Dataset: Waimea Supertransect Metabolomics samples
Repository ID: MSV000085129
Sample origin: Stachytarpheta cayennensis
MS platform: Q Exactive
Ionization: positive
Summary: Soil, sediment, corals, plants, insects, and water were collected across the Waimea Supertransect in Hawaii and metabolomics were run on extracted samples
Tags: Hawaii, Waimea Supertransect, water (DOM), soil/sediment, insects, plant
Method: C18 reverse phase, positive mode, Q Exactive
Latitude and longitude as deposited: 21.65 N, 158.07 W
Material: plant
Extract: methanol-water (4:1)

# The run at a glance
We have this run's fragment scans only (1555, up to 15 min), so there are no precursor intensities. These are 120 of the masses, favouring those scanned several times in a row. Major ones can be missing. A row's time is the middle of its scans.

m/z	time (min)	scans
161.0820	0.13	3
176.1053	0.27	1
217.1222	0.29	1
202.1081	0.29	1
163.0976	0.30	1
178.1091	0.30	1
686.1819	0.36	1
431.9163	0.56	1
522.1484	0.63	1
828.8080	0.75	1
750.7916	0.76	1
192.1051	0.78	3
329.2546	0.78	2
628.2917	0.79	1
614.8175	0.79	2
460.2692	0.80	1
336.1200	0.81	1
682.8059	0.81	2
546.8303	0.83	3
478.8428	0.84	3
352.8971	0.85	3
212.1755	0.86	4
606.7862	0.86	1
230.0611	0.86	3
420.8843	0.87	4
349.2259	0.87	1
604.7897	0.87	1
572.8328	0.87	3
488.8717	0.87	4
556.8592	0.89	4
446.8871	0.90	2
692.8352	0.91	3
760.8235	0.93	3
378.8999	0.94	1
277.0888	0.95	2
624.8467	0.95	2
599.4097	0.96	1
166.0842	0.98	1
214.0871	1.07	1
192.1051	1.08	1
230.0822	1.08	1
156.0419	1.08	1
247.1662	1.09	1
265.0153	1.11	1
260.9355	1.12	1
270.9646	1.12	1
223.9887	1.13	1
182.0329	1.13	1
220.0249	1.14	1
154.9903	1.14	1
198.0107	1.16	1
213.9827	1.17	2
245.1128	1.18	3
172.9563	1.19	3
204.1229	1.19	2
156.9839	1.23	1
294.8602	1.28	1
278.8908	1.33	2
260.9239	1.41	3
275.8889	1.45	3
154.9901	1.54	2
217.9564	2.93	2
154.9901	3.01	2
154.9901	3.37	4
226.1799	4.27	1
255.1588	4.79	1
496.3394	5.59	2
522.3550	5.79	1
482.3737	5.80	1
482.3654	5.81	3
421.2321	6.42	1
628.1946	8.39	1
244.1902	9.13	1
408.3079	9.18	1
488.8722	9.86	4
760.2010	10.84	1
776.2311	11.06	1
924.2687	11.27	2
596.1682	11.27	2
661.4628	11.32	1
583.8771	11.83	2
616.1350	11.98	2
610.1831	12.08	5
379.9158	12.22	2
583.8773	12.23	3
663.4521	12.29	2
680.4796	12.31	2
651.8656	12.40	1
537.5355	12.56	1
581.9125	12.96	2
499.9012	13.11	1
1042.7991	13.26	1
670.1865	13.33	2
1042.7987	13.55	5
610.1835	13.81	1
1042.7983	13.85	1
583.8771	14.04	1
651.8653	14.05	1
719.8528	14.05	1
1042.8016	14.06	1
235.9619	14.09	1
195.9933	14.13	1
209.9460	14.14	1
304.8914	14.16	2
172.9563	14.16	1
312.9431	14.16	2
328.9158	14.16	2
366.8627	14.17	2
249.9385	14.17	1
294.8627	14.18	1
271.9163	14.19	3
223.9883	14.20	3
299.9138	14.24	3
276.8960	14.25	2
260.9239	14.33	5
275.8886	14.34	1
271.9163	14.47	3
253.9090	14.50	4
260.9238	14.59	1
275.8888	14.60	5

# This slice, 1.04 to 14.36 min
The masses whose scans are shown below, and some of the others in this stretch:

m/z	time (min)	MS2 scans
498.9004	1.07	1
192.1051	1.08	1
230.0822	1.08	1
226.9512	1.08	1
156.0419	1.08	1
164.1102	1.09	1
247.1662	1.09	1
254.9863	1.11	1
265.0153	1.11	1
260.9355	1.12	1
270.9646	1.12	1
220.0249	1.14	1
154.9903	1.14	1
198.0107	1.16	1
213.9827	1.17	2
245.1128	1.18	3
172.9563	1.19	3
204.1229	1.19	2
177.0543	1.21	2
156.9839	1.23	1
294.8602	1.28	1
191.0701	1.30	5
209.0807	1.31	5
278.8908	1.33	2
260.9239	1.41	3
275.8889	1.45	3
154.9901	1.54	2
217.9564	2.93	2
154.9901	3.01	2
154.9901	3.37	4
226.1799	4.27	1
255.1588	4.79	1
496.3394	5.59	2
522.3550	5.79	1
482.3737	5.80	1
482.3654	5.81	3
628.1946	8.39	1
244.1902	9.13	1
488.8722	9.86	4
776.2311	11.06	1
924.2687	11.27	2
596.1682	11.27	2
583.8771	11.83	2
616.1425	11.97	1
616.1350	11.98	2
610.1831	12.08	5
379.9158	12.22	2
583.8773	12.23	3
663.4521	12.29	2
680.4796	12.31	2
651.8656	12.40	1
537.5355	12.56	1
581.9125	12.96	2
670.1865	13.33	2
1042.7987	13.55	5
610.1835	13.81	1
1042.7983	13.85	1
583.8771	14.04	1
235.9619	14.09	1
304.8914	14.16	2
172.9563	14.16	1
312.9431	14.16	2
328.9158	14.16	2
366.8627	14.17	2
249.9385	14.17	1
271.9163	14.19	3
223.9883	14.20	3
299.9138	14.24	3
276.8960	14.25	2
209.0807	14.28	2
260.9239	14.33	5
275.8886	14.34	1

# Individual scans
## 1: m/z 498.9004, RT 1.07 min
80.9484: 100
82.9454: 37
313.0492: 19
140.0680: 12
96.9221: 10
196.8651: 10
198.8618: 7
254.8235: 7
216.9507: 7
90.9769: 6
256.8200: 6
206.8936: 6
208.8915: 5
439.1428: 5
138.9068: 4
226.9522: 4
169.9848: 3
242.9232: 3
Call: Reads as salt cluster ion. (p = 0.80)

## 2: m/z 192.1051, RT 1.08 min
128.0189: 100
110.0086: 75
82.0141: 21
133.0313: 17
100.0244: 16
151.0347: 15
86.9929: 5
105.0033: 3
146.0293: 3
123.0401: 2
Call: Mass differences fit C3H9N to 133.0313. Composition C8H18NO2S+; not identified further. This scan alone may not settle the call. Some main peaks are unassigned, so the spectrum may be mixed.

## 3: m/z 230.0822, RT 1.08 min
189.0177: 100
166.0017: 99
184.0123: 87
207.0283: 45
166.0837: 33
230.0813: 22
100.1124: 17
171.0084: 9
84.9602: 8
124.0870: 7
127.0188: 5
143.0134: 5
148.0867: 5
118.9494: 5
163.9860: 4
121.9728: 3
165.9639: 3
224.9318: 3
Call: No confident formula. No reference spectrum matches.

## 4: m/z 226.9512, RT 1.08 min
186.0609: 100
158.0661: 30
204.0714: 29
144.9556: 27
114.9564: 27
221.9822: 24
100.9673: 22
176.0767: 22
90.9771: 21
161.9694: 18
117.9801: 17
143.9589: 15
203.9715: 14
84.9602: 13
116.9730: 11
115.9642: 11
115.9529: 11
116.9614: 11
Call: Reads as salt cluster ion. (p = 0.65)

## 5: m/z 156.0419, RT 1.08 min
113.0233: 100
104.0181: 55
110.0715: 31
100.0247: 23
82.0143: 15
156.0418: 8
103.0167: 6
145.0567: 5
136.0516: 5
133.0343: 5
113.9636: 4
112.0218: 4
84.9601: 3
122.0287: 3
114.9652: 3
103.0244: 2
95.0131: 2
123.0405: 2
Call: No confident formula. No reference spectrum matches.

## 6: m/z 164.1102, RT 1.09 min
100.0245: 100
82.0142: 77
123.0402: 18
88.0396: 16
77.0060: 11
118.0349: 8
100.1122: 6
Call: Composition C7H18NOS+; not identified further. This scan alone may not settle the call. Some main peaks are unassigned, so the spectrum may be mixed.

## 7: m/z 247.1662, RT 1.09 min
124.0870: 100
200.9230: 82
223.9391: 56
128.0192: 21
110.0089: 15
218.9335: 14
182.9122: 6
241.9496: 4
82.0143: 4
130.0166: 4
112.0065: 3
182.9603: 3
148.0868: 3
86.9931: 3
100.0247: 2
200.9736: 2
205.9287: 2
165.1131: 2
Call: Best ion formula, uncertain: C12H19N6+. This ion alone may not settle the call. Some main peaks are unassigned, so the spectrum may be mixed.

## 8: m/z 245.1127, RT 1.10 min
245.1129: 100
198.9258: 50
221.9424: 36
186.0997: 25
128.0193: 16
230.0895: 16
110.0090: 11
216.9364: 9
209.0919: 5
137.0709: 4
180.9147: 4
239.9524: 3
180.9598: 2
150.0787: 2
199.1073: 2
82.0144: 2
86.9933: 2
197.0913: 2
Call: Mass differences fit 2 H2O to 209.0919. Composition C10H17N2O5+; not identified further. This scan alone may not settle the call.

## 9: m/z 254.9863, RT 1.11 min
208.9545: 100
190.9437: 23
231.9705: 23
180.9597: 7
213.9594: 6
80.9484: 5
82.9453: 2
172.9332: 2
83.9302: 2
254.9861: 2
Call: Reads as inorganic or metal-containing ion. (p = 0.80)

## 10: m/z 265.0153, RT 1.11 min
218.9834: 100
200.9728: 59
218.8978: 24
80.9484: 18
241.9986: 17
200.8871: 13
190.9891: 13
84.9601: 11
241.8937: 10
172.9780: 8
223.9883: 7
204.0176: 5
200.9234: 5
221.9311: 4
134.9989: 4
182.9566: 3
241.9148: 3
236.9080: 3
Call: Reads as metal adduct ion. (p = 0.66)

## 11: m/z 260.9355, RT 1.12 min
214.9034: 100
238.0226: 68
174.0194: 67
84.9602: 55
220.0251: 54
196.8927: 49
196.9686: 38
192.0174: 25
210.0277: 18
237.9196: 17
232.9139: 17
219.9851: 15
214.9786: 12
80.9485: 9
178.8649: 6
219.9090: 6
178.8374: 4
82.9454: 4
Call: Reads as inorganic or metal-containing ion. (p = 0.65)

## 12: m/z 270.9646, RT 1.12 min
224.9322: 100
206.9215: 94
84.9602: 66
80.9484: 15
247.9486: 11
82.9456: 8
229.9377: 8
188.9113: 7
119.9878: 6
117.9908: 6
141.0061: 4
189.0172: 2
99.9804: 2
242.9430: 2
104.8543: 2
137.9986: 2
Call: Reads as inorganic or metal-containing ion. (p = 0.80)

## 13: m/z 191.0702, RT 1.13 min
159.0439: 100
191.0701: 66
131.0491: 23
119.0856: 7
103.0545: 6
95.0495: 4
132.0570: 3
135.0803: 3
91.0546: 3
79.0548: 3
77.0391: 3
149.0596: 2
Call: Fragments: 159.0439 C10H7O2+, 131.0491 C9H7O+. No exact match. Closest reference: Sinapyl alcohol, COc1cc(C=CCO)cc(OC)c1O ([M+H-H2O]+ 193.0859), shifted by -2.0157 (-H2). That gives C11H11O3+. The scaffold is a hypothesis.

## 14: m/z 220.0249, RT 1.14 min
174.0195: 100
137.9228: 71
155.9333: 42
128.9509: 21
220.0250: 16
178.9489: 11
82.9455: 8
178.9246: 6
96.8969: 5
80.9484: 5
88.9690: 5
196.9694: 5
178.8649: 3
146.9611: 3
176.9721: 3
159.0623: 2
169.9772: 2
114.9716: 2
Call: Mass differences fit CH2O2 to 174.0195. Composition C5H11NNaO5S+; not identified further. This ion alone may not settle the call. Some main peaks are unassigned, so the spectrum may be mixed.

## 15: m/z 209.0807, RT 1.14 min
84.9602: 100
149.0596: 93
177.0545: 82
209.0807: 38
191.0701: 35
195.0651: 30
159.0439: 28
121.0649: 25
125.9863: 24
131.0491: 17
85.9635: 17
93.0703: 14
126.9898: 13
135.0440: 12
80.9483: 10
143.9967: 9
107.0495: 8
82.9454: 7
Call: Mass differences fit H2O to 191.0701, CH4O to 177.0545, C2H4O2 to 149.0596. Assigned product ions: 195.0651 C10H11O4+, 191.0701 C11H11O3+, 177.0545 C10H9O3+, 159.0439 C10H7O2+, 149.0596 C9H9O2+, 121.0649 C8H9O+. Composition C11H13O4+; not identified further. (p = 1.00)

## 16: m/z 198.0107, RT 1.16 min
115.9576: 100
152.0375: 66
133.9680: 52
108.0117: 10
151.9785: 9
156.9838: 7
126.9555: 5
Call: Reads as inorganic or metal-containing ion. (p = 0.80)

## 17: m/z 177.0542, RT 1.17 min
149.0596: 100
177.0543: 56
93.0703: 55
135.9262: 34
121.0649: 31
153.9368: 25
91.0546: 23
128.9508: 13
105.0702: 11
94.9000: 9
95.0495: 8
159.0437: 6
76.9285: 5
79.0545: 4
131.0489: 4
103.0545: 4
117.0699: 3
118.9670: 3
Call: Assigned product ions: 149.0596 C9H9O2+, 121.0649 C8H9O+, 93.0703 C7H9+. Composition C10H9O3+; not identified further. (p = 1.00) Likely class: Benzofurans.

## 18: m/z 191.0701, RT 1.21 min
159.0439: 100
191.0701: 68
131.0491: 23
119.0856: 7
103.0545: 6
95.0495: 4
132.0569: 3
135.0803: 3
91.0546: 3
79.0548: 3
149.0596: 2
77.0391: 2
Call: Assigned ions: 159.0439 C10H7O2+, 131.0491 C9H7O+, 119.0856 C9H11+, 103.0545 C8H7+. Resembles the [M+H-H2O]+ spectrum of Sinapyl alcohol (COc1cc(C=CCO)cc(OC)c1O, m/z 193.0859); the precursor differs by -H2. Ion formula C11H11O3+. The scaffold is a hypothesis.

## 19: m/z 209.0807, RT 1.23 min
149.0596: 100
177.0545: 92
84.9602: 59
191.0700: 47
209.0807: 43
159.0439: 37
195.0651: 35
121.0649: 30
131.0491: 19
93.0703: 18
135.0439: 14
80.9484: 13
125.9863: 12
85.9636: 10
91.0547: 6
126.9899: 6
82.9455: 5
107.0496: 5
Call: Peaks explained: 191.0700 C11H11O3+, 177.0545 C10H9O3+, 159.0439 C10H7O2+, 149.0596 C9H9O2+. Composition C11H13O4+; not identified further. (p = 1.00)

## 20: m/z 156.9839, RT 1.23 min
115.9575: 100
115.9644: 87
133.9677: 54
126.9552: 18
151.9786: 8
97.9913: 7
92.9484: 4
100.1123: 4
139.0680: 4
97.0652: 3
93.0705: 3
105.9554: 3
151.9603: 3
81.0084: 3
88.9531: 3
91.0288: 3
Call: Reads as inorganic or metal-containing ion. (p = 0.80)

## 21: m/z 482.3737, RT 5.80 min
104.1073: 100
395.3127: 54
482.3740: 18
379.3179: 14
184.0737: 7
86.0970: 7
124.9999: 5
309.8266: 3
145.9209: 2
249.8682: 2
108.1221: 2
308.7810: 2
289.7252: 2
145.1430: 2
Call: No confident formula. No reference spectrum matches.

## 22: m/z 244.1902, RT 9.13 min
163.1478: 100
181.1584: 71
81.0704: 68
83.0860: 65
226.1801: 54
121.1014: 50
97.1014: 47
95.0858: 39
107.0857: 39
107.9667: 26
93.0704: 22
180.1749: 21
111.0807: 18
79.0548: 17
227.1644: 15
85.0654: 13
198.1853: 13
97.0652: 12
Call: Mass differences fit NH3 to 227.1644, H2O to 226.1801, CH2O2 to 198.1853, CH2O2 + H2O to 180.1749. Assigned ions: 181.1584 C12H21O+, 163.1478 C12H19+, 81.0704 C6H9+. C13H26NO3+; most likely C13H25NO3 as [M+H]+. No structure assigned. (p = 0.83). Likely class: Fatty Acyls.
Structure candidates for C13H25NO3 [M+H]+, most likely first:
- 13-amino-13-oxotridecanoic acid, NC(=O)CCCCCCCCCCCC(=O)O (in silico) 0.14
- none of these 0.86

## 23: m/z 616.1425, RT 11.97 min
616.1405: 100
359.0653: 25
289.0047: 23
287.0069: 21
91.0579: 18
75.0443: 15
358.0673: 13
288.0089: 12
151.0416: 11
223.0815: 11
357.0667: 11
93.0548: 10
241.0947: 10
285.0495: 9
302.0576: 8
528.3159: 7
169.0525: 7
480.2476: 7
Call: No confident formula. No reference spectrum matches.

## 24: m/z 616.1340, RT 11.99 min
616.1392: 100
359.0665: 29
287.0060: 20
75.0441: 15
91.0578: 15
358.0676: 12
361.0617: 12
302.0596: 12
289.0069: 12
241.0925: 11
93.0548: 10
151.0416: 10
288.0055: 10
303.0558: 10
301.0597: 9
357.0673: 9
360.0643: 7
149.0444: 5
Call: No confident formula. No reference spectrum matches.

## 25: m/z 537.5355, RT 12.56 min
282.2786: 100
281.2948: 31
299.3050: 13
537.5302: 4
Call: Composition C34H69N2O2+; not identified further.

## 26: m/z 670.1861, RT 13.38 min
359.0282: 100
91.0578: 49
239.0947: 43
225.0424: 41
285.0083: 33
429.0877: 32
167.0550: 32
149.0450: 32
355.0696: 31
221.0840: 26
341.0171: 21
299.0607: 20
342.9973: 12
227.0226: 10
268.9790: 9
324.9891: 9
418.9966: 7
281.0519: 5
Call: Reads as siloxane background ion. (p = 0.95)

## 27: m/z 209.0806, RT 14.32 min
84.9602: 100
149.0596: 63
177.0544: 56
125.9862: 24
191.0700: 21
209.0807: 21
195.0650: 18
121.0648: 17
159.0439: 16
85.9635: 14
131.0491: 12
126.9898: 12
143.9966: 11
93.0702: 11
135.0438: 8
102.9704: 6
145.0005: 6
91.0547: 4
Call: Mass differences fit H2O to 191.0700, CH4O to 177.0544, C2H4O2 to 149.0596. Peaks explained: 191.0700 C11H11O3+, 177.0544 C10H9O3+, 149.0596 C9H9O2+. Composition C11H13O4+; not identified further. (p = 1.00)

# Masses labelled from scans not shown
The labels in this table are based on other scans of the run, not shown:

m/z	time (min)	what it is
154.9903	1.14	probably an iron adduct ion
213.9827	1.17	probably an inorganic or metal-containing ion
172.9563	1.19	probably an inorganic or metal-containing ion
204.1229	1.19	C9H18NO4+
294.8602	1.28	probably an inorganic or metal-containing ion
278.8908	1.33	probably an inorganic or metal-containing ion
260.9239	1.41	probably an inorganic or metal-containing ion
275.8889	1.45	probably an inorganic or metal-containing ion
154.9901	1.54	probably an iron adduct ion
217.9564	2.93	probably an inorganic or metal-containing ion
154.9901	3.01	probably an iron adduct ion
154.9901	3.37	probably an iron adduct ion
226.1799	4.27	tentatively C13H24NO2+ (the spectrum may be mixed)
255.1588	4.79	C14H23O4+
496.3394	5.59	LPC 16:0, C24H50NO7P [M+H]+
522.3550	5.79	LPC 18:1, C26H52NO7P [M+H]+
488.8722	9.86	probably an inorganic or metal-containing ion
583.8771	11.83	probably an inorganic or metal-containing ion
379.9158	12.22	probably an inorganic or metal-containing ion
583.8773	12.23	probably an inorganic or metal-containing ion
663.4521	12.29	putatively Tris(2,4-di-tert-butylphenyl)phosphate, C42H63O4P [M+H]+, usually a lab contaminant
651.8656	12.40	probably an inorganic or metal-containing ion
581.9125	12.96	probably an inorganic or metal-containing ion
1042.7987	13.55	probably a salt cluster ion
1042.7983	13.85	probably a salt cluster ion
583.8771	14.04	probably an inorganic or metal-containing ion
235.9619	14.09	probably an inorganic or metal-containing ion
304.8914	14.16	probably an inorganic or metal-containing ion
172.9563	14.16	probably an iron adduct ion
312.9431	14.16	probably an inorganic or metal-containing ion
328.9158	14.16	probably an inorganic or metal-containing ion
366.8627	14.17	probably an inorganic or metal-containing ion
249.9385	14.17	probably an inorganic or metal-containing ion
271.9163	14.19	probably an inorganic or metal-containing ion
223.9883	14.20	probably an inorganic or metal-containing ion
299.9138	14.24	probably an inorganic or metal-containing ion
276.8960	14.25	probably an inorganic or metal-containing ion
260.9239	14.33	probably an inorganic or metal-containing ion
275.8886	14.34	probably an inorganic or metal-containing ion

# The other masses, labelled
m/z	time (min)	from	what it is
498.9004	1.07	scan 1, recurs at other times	probably a salt cluster ion (perhaps background, or a peak's tail)
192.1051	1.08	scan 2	probably C8H18NO2S+ (the spectrum may be mixed)
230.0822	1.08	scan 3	unknown
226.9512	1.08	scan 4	probably a salt cluster ion
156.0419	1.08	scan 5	unknown
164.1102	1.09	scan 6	probably C7H18NOS+ (the spectrum may be mixed)
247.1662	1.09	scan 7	tentatively C12H19N6+ (the spectrum may be mixed)
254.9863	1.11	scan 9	probably an inorganic or metal-containing ion
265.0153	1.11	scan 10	probably a metal adduct ion
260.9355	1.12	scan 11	probably an inorganic or metal-containing ion
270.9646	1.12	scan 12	probably an inorganic or metal-containing ion
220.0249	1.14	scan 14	probably C5H11NNaO5S+ (the spectrum may be mixed)
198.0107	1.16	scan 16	probably an inorganic or metal-containing ion
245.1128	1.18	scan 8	probably C10H17N2O5+
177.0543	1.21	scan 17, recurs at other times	C10H9O3+ (perhaps background, or a peak's tail)
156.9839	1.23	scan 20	probably an inorganic or metal-containing ion
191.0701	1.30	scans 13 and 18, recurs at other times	C11H11O3+ (perhaps background, or a peak's tail)
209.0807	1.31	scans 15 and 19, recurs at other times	C11H13O4+ (perhaps background, or a peak's tail)
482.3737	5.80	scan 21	unknown
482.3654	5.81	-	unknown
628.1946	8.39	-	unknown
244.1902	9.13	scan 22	probably C13H25NO3 [M+H]+
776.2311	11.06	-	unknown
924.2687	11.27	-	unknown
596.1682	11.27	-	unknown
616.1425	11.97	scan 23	unknown
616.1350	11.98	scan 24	unknown
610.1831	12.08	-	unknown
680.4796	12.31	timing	probably [M+NH4]+ of the molecule that gives 663.4521 (putatively Tris(2,4-di-tert-butylphenyl)phosphate), usually a lab contaminant
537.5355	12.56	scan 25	probably C34H69N2O2+
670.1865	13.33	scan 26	probably a siloxane background ion
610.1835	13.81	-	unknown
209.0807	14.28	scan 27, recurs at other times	C11H13O4+ (perhaps background, or a peak's tail)

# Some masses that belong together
- At 12.29 min, 2 masses probably come from one molecule, putatively Tris(2,4-di-tert-butylphenyl)phosphate (C42H63O4P), usually a lab contaminant: 663.4521 [M+H]+ and 680.4796 [M+NH4]+.